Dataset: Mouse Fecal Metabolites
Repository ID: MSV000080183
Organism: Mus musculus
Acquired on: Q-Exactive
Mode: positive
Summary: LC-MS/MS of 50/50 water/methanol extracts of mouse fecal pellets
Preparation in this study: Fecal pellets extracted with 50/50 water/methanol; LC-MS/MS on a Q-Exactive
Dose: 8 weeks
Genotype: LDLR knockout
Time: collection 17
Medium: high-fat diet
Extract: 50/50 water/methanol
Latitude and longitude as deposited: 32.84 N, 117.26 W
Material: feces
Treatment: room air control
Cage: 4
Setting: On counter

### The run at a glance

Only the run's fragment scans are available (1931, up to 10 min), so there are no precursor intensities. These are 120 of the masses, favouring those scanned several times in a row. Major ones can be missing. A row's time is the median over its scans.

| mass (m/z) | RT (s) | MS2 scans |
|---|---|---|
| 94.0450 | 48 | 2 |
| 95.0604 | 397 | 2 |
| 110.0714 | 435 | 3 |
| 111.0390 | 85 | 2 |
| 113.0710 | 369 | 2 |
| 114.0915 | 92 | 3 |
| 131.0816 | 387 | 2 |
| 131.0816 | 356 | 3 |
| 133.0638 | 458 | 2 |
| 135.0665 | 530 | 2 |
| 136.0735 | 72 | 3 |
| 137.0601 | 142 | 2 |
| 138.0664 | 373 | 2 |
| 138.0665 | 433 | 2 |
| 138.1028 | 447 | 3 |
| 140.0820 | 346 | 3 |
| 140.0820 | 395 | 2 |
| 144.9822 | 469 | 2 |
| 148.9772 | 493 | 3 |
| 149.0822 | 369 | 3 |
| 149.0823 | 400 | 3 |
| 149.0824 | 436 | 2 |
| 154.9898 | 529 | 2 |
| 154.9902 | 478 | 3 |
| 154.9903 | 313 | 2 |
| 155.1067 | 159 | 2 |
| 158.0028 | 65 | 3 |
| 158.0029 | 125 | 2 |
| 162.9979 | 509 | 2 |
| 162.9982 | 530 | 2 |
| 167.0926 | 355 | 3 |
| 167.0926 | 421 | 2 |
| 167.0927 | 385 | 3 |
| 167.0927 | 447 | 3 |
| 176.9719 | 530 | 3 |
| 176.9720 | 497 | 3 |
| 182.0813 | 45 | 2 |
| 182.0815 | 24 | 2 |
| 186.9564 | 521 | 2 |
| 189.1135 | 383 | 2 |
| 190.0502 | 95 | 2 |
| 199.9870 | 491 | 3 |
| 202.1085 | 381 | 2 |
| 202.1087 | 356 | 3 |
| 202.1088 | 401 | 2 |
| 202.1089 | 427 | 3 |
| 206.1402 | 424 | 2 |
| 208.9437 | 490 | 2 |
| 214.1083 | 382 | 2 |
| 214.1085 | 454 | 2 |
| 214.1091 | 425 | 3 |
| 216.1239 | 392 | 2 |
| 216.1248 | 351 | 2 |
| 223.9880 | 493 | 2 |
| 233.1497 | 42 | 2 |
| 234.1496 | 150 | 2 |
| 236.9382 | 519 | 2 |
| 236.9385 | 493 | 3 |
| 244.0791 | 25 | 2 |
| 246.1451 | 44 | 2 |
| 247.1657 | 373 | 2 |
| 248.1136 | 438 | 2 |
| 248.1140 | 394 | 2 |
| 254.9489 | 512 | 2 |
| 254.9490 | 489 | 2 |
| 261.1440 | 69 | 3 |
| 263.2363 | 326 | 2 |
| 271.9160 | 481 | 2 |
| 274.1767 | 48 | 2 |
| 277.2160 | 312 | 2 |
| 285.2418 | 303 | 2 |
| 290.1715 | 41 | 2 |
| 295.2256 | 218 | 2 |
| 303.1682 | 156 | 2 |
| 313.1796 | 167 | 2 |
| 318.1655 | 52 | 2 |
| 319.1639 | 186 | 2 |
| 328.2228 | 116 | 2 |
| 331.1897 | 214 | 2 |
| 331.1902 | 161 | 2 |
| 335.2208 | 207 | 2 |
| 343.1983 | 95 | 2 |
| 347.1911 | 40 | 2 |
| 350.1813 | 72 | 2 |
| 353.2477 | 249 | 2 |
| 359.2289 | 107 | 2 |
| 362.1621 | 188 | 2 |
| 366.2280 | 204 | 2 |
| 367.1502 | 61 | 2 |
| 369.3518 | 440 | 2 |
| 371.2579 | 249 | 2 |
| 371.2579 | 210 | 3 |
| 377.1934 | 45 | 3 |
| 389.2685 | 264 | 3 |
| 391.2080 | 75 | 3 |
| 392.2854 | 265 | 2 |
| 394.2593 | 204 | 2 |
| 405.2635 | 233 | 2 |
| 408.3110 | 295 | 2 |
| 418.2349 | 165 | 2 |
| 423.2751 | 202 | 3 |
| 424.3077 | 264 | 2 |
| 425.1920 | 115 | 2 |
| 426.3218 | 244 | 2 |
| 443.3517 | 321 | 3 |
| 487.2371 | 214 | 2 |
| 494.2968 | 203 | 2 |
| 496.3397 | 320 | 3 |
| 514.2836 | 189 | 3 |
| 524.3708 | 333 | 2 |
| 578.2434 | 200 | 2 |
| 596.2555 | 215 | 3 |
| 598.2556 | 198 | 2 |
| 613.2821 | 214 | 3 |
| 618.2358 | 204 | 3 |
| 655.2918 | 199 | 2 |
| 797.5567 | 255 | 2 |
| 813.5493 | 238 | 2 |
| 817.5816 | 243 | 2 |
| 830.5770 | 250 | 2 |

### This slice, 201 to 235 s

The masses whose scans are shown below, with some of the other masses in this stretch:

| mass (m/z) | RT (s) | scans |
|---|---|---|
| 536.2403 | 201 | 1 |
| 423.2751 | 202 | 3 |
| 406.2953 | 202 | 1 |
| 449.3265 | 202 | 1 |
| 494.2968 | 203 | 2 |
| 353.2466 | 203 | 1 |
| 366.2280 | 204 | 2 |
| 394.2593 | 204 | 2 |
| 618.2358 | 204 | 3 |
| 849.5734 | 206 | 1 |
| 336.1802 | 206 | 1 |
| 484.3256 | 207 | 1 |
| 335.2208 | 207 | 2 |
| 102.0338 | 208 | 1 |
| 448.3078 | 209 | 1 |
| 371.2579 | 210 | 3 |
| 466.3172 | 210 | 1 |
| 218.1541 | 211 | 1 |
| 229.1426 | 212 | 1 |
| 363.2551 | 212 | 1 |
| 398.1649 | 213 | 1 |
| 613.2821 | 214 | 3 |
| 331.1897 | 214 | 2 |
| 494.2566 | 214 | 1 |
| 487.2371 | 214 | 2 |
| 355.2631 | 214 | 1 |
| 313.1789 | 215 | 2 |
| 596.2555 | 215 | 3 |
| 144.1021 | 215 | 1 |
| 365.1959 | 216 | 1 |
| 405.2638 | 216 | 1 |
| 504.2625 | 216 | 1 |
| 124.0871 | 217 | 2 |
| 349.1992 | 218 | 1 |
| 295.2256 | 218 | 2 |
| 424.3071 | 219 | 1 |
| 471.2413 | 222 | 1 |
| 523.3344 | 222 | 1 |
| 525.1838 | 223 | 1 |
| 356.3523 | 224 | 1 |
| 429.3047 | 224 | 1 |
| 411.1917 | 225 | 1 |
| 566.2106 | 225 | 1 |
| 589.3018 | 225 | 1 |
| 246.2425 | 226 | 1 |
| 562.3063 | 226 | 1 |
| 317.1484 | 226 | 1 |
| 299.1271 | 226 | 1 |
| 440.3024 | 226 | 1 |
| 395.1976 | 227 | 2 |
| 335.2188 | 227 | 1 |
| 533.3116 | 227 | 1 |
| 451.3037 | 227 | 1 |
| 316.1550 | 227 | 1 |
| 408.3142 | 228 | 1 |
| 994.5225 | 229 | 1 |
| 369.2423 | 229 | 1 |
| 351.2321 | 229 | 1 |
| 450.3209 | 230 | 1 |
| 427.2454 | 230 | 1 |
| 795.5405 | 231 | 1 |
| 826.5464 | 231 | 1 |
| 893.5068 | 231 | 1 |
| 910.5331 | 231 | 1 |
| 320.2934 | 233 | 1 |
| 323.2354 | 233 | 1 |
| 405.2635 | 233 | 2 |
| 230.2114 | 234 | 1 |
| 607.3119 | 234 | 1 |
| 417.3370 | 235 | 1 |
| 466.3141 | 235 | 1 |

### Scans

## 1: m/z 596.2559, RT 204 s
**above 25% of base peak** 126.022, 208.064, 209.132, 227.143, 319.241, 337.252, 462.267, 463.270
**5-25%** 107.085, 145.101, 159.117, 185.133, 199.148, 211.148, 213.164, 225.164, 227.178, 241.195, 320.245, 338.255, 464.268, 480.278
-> [M+H]+ of C26H45NO10S2; a weak lead is 3-Sulfocholyltaurine, CC(CCC(=O)NCCS(=O)(=O)O)C1CCC2C3C(O)CC4CC(OS(=O)(=O)O)CCC4(C)C3CC(O)C12C or something close to it. Likely class: Steroids and steroid derivatives.
Peak formulas, by exact mass:
107.085: C8H11+
126.022: C2H8NO3S+
145.101: C11H13+
159.117: C12H15+
185.133: C14H17+
199.148: C15H19+
208.064: C7H14NO4S+
209.132: C16H17+
211.148: C16H19+
213.164: C16H21+
225.164: C17H21+
227.143: C16H19O+
227.178: C17H23+
241.195: C18H25+
319.241: C24H31+
337.252: C24H33O+
Candidates for C26H45NO10S2 [M+H]+, with the chance of each:
0.40 3-Sulfocholyltaurine, CC(CCC(=O)NCCS(=O)(=O)O)C1CCC2C3C(O)CC4CC(OS(=O)(=O)O)CCC4(C)C3CC(O)C12C
0.13 CC(CCC(=O)NCCS(=O)(=O)O)C1CCC2C3C(OS(=O)(=O)O)CC4CC(O)CCC4(C)C3CC(O)C12C
0.06 CC(CCC(=O)NCCS(=O)(=O)O)C1CCC2C3C(OS(=O)(=O)O)C(O)C4CC(O)CCC4(C)C3CCC12C
0.41 something else

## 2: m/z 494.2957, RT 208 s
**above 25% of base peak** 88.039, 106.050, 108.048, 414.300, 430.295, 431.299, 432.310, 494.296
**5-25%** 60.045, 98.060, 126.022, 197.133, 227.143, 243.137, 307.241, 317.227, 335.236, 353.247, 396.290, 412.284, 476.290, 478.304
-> Candidate ion formulas, none certain: C27H44NO5S+, score 0.25. Fragments with one fitting formula: 106.050 C3H8NO3+, 88.039 C3H6NO2+, 60.045 C2H6NO+.

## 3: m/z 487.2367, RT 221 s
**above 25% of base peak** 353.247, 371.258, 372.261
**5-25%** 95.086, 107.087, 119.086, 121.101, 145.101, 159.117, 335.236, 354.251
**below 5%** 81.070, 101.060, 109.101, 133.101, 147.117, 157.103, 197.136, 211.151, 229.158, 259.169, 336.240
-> The ion is C24H39O8S+. A better scan would help confirm this. Much of the strong signal is not assigned to this ion.

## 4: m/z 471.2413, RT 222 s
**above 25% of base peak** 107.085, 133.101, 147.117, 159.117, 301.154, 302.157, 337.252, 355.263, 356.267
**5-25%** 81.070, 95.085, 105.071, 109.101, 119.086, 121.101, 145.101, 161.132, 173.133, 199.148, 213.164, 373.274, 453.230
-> Tentative composition C24H39O7S+. Likely class: Steroids and steroid derivatives.
Peak formulas, by exact mass:
81.070: C6H9+
95.085: C7H11+
105.071: C8H9+
107.085: C8H11+
109.101: C8H13+
119.086: C9H11+
121.101: C9H13+
133.101: C10H13+
145.101: C11H13+
147.117: C11H15+
159.117: C12H15+
161.132: C12H17+
173.133: C13H17+
199.148: C15H19+
213.164: C16H21+
373.274: C24H37O3+ loss of H2O4S
453.230: C24H37O6S+ loss of H2O

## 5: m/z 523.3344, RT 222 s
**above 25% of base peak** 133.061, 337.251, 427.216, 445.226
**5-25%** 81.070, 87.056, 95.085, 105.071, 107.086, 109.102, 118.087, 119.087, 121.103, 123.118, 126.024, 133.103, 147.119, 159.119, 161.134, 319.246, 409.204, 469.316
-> Ion C28H47N2O7+, likely [M+H]+ of C28H46N2O7; structure open. Much of the strong signal is not assigned to this ion.

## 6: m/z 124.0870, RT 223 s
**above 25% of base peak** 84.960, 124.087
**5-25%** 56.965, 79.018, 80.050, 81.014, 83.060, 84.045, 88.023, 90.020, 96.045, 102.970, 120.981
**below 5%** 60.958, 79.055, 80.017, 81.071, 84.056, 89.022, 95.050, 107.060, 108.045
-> Tentative composition C6H10N3+.

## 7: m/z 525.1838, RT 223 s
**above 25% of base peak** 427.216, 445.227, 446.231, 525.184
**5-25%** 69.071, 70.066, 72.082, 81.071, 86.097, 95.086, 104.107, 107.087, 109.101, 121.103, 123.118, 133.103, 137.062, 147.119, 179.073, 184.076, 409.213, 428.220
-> Precursor loses SO3 to 445.227. Fragments with one fitting formula: 123.118 C9H15+, 109.101 C8H13+, 107.087 C8H11+, 104.107 C5H14NO+, 95.086 C7H11+, 86.097 C5H12N+, 81.071 C6H9+, 72.082 C4H10N+, 70.066 C4H8N+, 69.071 C5H9+.

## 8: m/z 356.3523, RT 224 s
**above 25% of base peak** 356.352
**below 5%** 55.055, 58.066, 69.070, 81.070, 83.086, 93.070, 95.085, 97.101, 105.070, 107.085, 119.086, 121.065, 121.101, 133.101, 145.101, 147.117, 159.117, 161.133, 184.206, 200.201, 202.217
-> Tentative composition C22H46NO2+.
Peak formulas, by exact mass:
55.055: C4H7+
58.066: C3H8N+
69.070: C5H9+
81.070: C6H9+
83.086: C6H11+
93.070: C7H9+
95.085: C7H11+
97.101: C7H13+
105.070: C8H9+
107.085: C8H11+
119.086: C9H11+
121.101: C9H13+
133.101: C10H13+
147.117: C11H15+
161.133: C12H17+
184.206: C12H26N+
200.201: C12H26NO+
202.217: C12H28NO+
356.352: precursor

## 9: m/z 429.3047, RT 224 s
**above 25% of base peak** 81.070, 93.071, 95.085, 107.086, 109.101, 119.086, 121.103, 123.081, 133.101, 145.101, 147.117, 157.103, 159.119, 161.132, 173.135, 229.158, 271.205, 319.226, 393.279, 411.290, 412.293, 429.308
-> Tentative composition C21H41N4O5+. This spectrum alone may not be enough to confirm it.
Peak formulas, by exact mass:
81.070: C6H9+
93.071: C7H9+
95.085: C7H11+
107.086: C8H11+
109.101: C8H13+
119.086: C9H11+
123.081: C8H11O+
133.101: C10H13+
145.101: C11H13+
147.117: C11H15+
161.132: C12H17+
229.158: C16H21O+
271.205: C19H27O+
429.308: precursor

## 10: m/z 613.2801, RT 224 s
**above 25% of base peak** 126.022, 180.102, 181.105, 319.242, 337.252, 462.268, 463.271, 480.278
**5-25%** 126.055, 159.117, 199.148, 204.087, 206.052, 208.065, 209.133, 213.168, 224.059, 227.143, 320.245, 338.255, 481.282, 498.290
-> This mass peaks at the same time as that of scan 1, and the two masses fit one molecule, C26H45NO10S2, as [M+H]+ there and [M+NH4]+ here. [M+NH4]+ of C26H45NO10S2; a weak lead is 3-Sulfocholyltaurine, CC(CCC(=O)NCCS(=O)(=O)O)C1CCC2C3C(O)CC4CC(OS(=O)(=O)O)CCC4(C)C3CC(O)C12C or something close to it. Likely class: Steroids and steroid derivatives.
Peak formulas, by exact mass:
126.022: C2H8NO3S+
126.055: C6H8NO2+
159.117: C12H15+
180.102: C10H14NO2+
199.148: C15H19+
208.065: C7H14NO4S+
213.168: C13H25S+
224.059: C7H14NO5S+
227.143: C16H19O+
498.290: C23H48NO6S2+
Candidates for C26H45NO10S2 [M+NH4]+, with the chance of each:
0.13 3-Sulfocholyltaurine, CC(CCC(=O)NCCS(=O)(=O)O)C1CCC2C3C(O)CC4CC(OS(=O)(=O)O)CCC4(C)C3CC(O)C12C
0.06 CC(CCC(=O)NCCS(=O)(=O)O)C1CCC2C3C(OS(=O)(=O)O)CC4CC(O)CCC4(C)C3CC(O)C12C
0.04 CC(CCC(=O)NCCS(=O)(=O)O)C1CCC2C3C(OS(=O)(=O)O)C(O)C4CC(O)CCC4(C)C3CCC12C
0.77 something else

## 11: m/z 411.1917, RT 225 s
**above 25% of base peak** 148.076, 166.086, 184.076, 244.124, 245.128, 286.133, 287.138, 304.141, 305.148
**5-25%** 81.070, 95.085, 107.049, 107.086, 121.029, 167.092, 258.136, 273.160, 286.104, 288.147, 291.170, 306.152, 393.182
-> Candidate ion formulas, none certain: C23H27N2O5+, score 0.72. Top candidate: [M+H]+ of C23H26N2O5. Under C23H27N2O5+: fragments: 393.182 C23H25N2O4+, 305.148 C16H21N2O4+, 291.170 C16H23N2O3+, 287.138 C16H19N2O3+, 273.160 C16H21N2O2+, 245.128 C14H17N2O2+, 184.076 C12H10NO+, 166.086 C9H12NO2+, 148.076 C9H10NO+, 121.029 C7H5O2+, 107.086 C8H11+, 107.049 C7H7O+, 95.085 C7H11+, 81.070 C6H9+. Precursor loses H2O to 393.182.

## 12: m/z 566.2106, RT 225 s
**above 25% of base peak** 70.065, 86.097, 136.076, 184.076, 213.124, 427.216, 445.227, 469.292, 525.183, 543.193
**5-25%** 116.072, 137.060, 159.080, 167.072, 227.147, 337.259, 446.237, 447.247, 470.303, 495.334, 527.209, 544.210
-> Fragments with one fitting formula: 86.097 C5H12N+, 70.065 C4H8N+. Possible markers: 70.065 (proline immonium).

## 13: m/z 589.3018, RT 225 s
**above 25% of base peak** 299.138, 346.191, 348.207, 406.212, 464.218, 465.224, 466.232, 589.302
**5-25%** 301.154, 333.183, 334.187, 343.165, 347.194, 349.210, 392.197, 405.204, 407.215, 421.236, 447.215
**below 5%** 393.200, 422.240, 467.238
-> Ion C33H41N4O6+, likely [M+H]+ of C33H40N4O6; structure open. Likely class: Tetrapyrroles and derivatives.
Peak formulas, by exact mass:
299.138: C17H19N2O3+
301.154: C17H21N2O3+
343.165: C19H23N2O4+
346.191: C22H24N3O+
348.207: C22H26N3O+
392.197: C23H26N3O3+
406.212: C24H28N3O3+
447.215: C28H31O5+
464.218: C26H30N3O5+
465.224: C28H33O6+
466.232: C26H32N3O5+
589.302: precursor
Candidates for C33H40N4O6 [M+H]+, with the chance of each:
0.13 CC=C1C(=CC2=NC(=Cc3[nH]c(CC4NC(=O)C(CC)=C4C)c(C)c3CCC(=O)O)C(CCC(=O)O)=C2C)NC(=O)C1C (in silico)
0.87 something else

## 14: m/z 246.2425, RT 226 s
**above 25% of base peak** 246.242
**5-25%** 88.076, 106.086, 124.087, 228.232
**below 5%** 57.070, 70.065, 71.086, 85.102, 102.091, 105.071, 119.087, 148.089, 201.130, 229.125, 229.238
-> The ion is C14H32NO2+.
Peak formulas, by exact mass:
57.070: C4H9+
71.086: C5H11+
85.102: C6H13+
228.232: C14H30NO+ loss of H2O
246.242: precursor

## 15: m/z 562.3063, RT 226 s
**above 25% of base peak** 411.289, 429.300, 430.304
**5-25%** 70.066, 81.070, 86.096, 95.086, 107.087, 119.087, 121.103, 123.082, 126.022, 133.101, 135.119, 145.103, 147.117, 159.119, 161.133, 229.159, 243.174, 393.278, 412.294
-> Ion C27H48NO9S+, likely [M+NH4]+ of C27H44O9S; structure open. Likely class: Steroids and steroid derivatives.
Peak formulas, by exact mass:
81.070: C6H9+
95.086: C7H11+
107.087: C8H11+
119.087: C9H11+
133.101: C10H13+
147.117: C11H15+
159.119: C9H19S+
161.133: C12H17+
229.159: C16H21O+
243.174: C17H23O+
429.300: C24H45O4S+

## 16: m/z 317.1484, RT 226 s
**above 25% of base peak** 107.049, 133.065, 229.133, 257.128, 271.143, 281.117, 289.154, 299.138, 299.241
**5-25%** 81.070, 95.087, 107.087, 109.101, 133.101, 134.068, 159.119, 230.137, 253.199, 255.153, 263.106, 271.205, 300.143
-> Ion C17H21N2O4+, likely [M+H]+ of C17H20N2O4; structure open.
Peak formulas, by exact mass:
81.070: C6H9+
95.087: C7H11+
107.049: C7H7O+
107.087: C8H11+
109.101: C8H13+
133.065: C9H9O+
133.101: C10H13+
229.133: C14H17N2O+ loss of C3H4O3
257.128: C15H17N2O2+ loss of C2H4O2
271.143: C16H19N2O2+ loss of CH2O2
289.154: C16H21N2O3+ loss of CO
299.138: C17H19N2O3+ loss of H2O

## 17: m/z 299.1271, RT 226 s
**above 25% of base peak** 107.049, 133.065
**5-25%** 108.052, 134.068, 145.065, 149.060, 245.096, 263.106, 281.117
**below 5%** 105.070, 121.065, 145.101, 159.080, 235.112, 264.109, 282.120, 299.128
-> Enterolactone, C18H18O4, [M+H]+, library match (level 2). SMILES O=C1OCC(Cc2cccc(O)c2)C1Cc1cccc(O)c1.
Peak formulas, by exact mass:
105.070: C8H9+
107.049: C7H7O+ from *Cc1cccc(O)c1
121.065: C8H9O+
133.065: C9H9O+
145.065: C10H9O+
149.060: C9H9O2+
159.080: C11H11O+
235.112: C17H15O+ loss of CH2O2 + H2O
245.096: C18H13O+ loss of 3 H2O
263.106: C18H15O2+ loss of 2 H2O
281.117: C18H17O3+ loss of H2O
299.128: precursor

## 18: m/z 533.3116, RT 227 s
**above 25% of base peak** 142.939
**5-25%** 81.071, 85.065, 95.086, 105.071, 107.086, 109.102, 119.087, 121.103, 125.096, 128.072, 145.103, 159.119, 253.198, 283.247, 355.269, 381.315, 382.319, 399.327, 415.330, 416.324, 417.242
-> Fragments with one fitting formula: 121.103 C9H13+, 109.102 C8H13+, 107.086 C8H11+, 105.071 C8H9+, 95.086 C7H11+, 81.071 C6H9+.

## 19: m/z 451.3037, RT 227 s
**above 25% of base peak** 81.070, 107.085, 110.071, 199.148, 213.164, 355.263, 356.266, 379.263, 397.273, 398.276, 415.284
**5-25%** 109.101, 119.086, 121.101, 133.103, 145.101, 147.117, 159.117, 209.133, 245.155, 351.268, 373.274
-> Tentative composition C26H43O6+.
Peak formulas, by exact mass:
81.070: C6H9+
107.085: C8H11+
109.101: C8H13+
119.086: C9H11+
121.101: C9H13+
145.101: C11H13+
147.117: C11H15+
159.117: C12H15+
199.148: C15H19+
209.133: C16H17+
213.164: C16H21+
245.155: C16H21O2+
351.268: C25H35O+
355.263: C24H35O2+
373.274: C24H37O3+ loss of C2H6O3
379.263: C26H35O2+
397.273: C26H37O3+ loss of 3 H2O
415.284: C26H39O4+ loss of 2 H2O

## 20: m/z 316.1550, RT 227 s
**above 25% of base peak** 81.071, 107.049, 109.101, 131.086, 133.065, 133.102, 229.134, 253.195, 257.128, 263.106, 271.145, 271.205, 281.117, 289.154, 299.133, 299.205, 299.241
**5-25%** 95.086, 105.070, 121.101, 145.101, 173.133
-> Appears at about the same time as scan 17, and together they fit one molecule, C18H18O4, as [M+H]+ there and [M+NH4]+ here. [M+NH4]+ of C18H18O4; best candidate, uncertain: Enterolactone, O=C1OCC(Cc2cccc(O)c2)C1Cc1cccc(O)c1.

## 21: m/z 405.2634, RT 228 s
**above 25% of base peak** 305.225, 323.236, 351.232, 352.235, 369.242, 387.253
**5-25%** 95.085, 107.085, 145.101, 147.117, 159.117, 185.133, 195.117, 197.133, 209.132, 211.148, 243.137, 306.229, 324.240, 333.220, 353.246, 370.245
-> Putatively 3a-7,12-diketo-cholanic-acid (C24H36O5, [M+H]+): C(=O)(O)CCC(C)C1CCC2C3C(=O)CC4CC(O)CCC4(C)C3CC(=O)C12C.
Peak formulas, by exact mass:
95.085: C7H11+
107.085: C8H11+
145.101: C11H13+
147.117: C11H15+
159.117: C12H15+
185.133: C14H17+
195.117: C15H15+
197.133: C15H17+
209.132: C16H17+
211.148: C16H19+
243.137: C16H19O2+
305.225: C23H29+
323.236: C23H31O+
351.232: C24H31O2+ loss of 3 H2O
369.242: C24H33O3+ loss of 2 H2O
387.253: C24H35O4+ loss of H2O

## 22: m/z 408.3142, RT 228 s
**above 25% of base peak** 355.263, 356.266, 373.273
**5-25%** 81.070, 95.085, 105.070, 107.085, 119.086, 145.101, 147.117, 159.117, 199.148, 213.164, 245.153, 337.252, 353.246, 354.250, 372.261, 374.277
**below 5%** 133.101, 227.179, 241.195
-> [M+NH4]+ of C24H38O4; a weak lead is 7alpha-hydroxy-3-oxo-5beta-cholan-24-oate, CC(CCC(=O)O)C1CCC2C3C(O)CC4CC(=O)CCC4(C)C3CCC12C or something close to it. Likely class: Steroids and steroid derivatives.
Peak formulas, by exact mass:
81.070: C6H9+
95.085: C7H11+
105.070: C8H9+
107.085: C8H11+
119.086: C9H11+
133.101: C10H13+
145.101: C11H13+
147.117: C11H15+
159.117: C12H15+
199.148: C15H19+
213.164: C16H21+
337.252: C24H33O+
355.263: C24H35O2+ loss of 2 H2O + NH3
373.273: C24H37O3+ loss of H2O + NH3

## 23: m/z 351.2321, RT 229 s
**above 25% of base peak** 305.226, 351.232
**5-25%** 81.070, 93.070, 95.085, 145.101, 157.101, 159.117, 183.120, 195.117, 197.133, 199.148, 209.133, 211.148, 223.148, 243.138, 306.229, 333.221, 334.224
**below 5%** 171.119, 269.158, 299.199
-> The ion is C24H31O2+. May be an in-source fragment.
Peak formulas, by exact mass:
81.070: C6H9+
93.070: C7H9+
95.085: C7H11+
145.101: C11H13+
157.101: C12H13+
159.117: C12H15+
195.117: C15H15+
197.133: C15H17+
199.148: C15H19+
209.133: C16H17+
211.148: C16H19+
223.148: C17H19+
243.138: C16H19O2+
299.199: C20H27O2+ loss of C4H4
305.226: C23H29+ loss of CH2O2
333.221: C24H29O+ loss of H2O
351.232: precursor

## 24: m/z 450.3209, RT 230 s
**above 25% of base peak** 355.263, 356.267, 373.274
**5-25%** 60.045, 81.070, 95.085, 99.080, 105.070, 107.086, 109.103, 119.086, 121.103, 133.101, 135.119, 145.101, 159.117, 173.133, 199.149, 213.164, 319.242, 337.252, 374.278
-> Tentative composition C26H44NO5+.
Peak formulas, by exact mass:
81.070: C6H9+
95.085: C7H11+
99.080: C6H11O+
105.070: C8H9+
107.086: C8H11+
109.103: C8H13+
119.086: C9H11+
133.101: C10H13+
145.101: C11H13+
159.117: C12H15+
173.133: C13H17+
199.149: C15H19+
213.164: C16H21+
319.242: C24H31+
337.252: C24H33O+
355.263: C24H35O2+
373.274: C24H37O3+ loss of C2H7NO2

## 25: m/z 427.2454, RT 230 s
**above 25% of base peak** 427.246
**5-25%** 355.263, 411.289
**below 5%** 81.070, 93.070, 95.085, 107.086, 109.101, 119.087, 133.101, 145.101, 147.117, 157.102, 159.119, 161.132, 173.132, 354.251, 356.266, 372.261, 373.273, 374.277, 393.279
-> Elutes with scan 21, and together they fit one molecule, C24H36O5, as [M+H]+ there and [M+Na]+ here. The ion is then C24H36NaO5+.
Peak formulas, by exact mass:
81.070: C6H9+
93.070: C7H9+
95.085: C7H11+
107.086: C8H11+
109.101: C8H13+
133.101: C10H13+
145.101: C11H13+
147.117: C11H15+
157.102: C12H13+
161.132: C12H17+
173.132: C13H17+
427.246: precursor

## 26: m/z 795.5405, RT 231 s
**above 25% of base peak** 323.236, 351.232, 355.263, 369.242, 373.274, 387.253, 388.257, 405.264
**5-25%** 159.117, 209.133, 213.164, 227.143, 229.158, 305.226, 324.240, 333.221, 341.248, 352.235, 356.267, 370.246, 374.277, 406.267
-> Tentative composition C48H75O9+. Another ion of the same compound would help confirm this.
Peak formulas, by exact mass:
159.117: C12H15+
209.133: C16H17+
213.164: C16H21+
227.143: C16H19O+
229.158: C16H21O+
305.226: C23H29+
323.236: C23H31O+
333.221: C24H29O+
341.248: C23H33O2+
351.232: C24H31O2+
355.263: C24H35O2+
369.242: C24H33O3+
373.274: C24H37O3+
387.253: C24H35O4+
405.264: C24H37O5+

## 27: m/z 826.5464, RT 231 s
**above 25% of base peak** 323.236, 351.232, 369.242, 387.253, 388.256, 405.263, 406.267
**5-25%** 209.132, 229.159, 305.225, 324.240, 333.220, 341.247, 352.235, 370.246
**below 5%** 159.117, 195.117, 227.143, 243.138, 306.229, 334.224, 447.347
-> Appears at about the same time as scan 21, and together they fit one molecule, C24H36O5, as [M+H]+ there and [2M+NH4]+ here. That would make the ion C48H76NO10+.
Peak formulas, by exact mass:
209.132: C16H17+
227.143: C16H19O+
229.159: C16H21O+
243.138: C16H19O2+
305.225: C23H29+
323.236: C23H31O+
333.220: C24H29O+
341.247: C23H33O2+
351.232: C24H31O2+
369.242: C24H33O3+
387.253: C24H35O4+
405.263: C24H37O5+

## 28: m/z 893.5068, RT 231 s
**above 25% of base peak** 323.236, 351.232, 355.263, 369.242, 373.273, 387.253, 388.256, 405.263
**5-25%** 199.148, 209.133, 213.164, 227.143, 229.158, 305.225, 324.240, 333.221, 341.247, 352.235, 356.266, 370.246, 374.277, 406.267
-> No annotation.

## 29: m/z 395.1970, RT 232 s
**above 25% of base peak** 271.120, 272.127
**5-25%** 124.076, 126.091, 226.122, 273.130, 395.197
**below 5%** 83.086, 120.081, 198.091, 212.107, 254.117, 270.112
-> Tentative composition C23H27N2O4+.
Peak formulas, by exact mass:
120.081: C8H10N+
124.076: C7H10NO+
126.091: C7H12NO+
212.107: C14H14NO+
226.122: C15H16NO+
272.127: C16H18NO3+
395.197: precursor

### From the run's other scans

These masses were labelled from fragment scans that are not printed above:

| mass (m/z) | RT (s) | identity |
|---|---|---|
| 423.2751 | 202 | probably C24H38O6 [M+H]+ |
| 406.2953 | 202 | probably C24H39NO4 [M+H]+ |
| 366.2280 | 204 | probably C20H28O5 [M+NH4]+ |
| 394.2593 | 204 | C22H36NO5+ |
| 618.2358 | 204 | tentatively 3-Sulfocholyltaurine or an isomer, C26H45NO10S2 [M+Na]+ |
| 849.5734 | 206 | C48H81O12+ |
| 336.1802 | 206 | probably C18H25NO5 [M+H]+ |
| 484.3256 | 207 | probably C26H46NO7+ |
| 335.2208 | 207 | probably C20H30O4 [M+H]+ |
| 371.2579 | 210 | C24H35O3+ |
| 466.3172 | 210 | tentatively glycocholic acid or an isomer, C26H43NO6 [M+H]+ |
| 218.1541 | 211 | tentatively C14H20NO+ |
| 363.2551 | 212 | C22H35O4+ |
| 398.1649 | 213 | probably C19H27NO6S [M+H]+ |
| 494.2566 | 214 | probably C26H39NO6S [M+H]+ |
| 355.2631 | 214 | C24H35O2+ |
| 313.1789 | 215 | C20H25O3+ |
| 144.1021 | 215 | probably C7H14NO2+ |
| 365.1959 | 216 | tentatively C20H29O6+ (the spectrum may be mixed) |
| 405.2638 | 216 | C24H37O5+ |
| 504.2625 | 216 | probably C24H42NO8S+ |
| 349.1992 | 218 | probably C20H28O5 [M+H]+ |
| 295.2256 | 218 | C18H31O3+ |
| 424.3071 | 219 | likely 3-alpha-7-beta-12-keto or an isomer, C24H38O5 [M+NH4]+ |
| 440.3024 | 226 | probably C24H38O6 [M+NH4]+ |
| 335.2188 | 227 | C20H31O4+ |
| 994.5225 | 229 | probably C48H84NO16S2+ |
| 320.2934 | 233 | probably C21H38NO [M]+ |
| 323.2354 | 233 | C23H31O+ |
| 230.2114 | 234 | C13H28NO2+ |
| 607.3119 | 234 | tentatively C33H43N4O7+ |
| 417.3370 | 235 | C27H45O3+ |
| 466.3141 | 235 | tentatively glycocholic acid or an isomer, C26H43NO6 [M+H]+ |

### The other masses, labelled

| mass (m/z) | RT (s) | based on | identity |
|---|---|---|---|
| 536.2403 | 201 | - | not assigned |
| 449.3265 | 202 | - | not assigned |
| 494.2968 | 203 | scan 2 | not assigned |
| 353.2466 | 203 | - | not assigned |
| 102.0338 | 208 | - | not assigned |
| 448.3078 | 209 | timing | probably [M+H-H2O]+ of the molecule that gives 466.3172 (tentatively glycocholic acid or an isomer) |
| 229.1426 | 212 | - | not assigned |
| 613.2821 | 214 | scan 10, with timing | probably [M+NH4]+ of the molecule that gives 596.2555 (tentatively 3-Sulfocholyltaurine or an isomer) |
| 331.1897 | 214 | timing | probably [M+H-H2O]+ of the molecule that gives 349.1992 (C20H28O5) |
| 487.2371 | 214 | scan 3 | probably C24H39O8S+ (the spectrum may be mixed) |
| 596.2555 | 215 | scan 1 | tentatively 3-Sulfocholyltaurine or an isomer, C26H45NO10S2 [M+H]+ |
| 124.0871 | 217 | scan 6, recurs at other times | tentatively C6H10N3+ (perhaps background, or a peak's tail) |
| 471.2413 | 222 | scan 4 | tentatively C24H39O7S+ |
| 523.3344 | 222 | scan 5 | probably C28H46N2O7 [M+H]+ (the spectrum may be mixed) |
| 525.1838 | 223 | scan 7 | not assigned |
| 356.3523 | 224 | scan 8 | tentatively C22H46NO2+ |
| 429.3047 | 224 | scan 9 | tentatively C21H41N4O5+ |
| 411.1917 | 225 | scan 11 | not assigned |
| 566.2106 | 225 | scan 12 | not assigned |
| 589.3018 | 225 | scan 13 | probably C33H40N4O6 [M+H]+ |
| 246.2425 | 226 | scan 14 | C14H32NO2+ |
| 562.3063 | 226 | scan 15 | probably C27H44O9S [M+NH4]+ |
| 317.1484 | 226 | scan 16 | probably C17H20N2O4 [M+H]+ |
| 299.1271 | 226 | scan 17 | putatively Enterolactone, C18H18O4 [M+H]+ |
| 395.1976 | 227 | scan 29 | tentatively C23H27N2O4+ |
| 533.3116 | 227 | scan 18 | not assigned |
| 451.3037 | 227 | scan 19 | tentatively C26H43O6+ |
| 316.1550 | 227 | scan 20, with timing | probably [M+NH4]+ of the molecule that gives 299.1271 (putatively Enterolactone) |
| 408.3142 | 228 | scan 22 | tentatively 7alpha-hydroxy-3-oxo-5beta-cholan-24-oate or an isomer, C24H38O4 [M+NH4]+ |
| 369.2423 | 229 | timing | probably [M+H-2H2O]+ of the molecule that gives 405.2635 (putatively 3a-7,12-diketo-cholanic-acid) |
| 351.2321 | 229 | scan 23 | C24H31O2+ |
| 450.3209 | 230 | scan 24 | tentatively C26H44NO5+ |
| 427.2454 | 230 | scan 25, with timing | probably [M+Na]+ of the molecule that gives 405.2635 (putatively 3a-7,12-diketo-cholanic-acid) |
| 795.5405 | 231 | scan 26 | tentatively C48H75O9+ |
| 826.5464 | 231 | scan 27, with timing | probably [2M+NH4]+ of the molecule that gives 405.2635 (putatively 3a-7,12-diketo-cholanic-acid) |
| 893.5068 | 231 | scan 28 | not assigned |
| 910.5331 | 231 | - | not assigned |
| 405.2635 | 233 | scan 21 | putatively 3a-7,12-diketo-cholanic-acid, C24H36O5 [M+H]+ |

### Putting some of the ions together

- At 210 s, 2 masses probably come from one molecule, tentatively glycocholic acid or an isomer (C26H43NO6): 466.3172 [M+H]+ and 448.3078 [M+H-H2O]+.
- At 215 s, 2 masses probably come from one molecule, tentatively 3-Sulfocholyltaurine or an isomer (C26H45NO10S2): 596.2555 [M+H]+ and 613.2821 [M+NH4]+.
- At 218 s, 2 masses probably come from one molecule, C20H28O5: 349.1992 [M+H]+ and 331.1897 [M+H-H2O]+.
- At 226 s, 2 masses probably come from one molecule, putatively Enterolactone (C18H18O4): 299.1271 [M+H]+ and 316.1550 [M+NH4]+.
- At 233 s, 4 masses probably come from one molecule, putatively 3a-7,12-diketo-cholanic-acid (C24H36O5): 405.2635 [M+H]+, 427.2454 [M+Na]+, 369.2423 [M+H-2H2O]+ and 826.5464 [2M+NH4]+.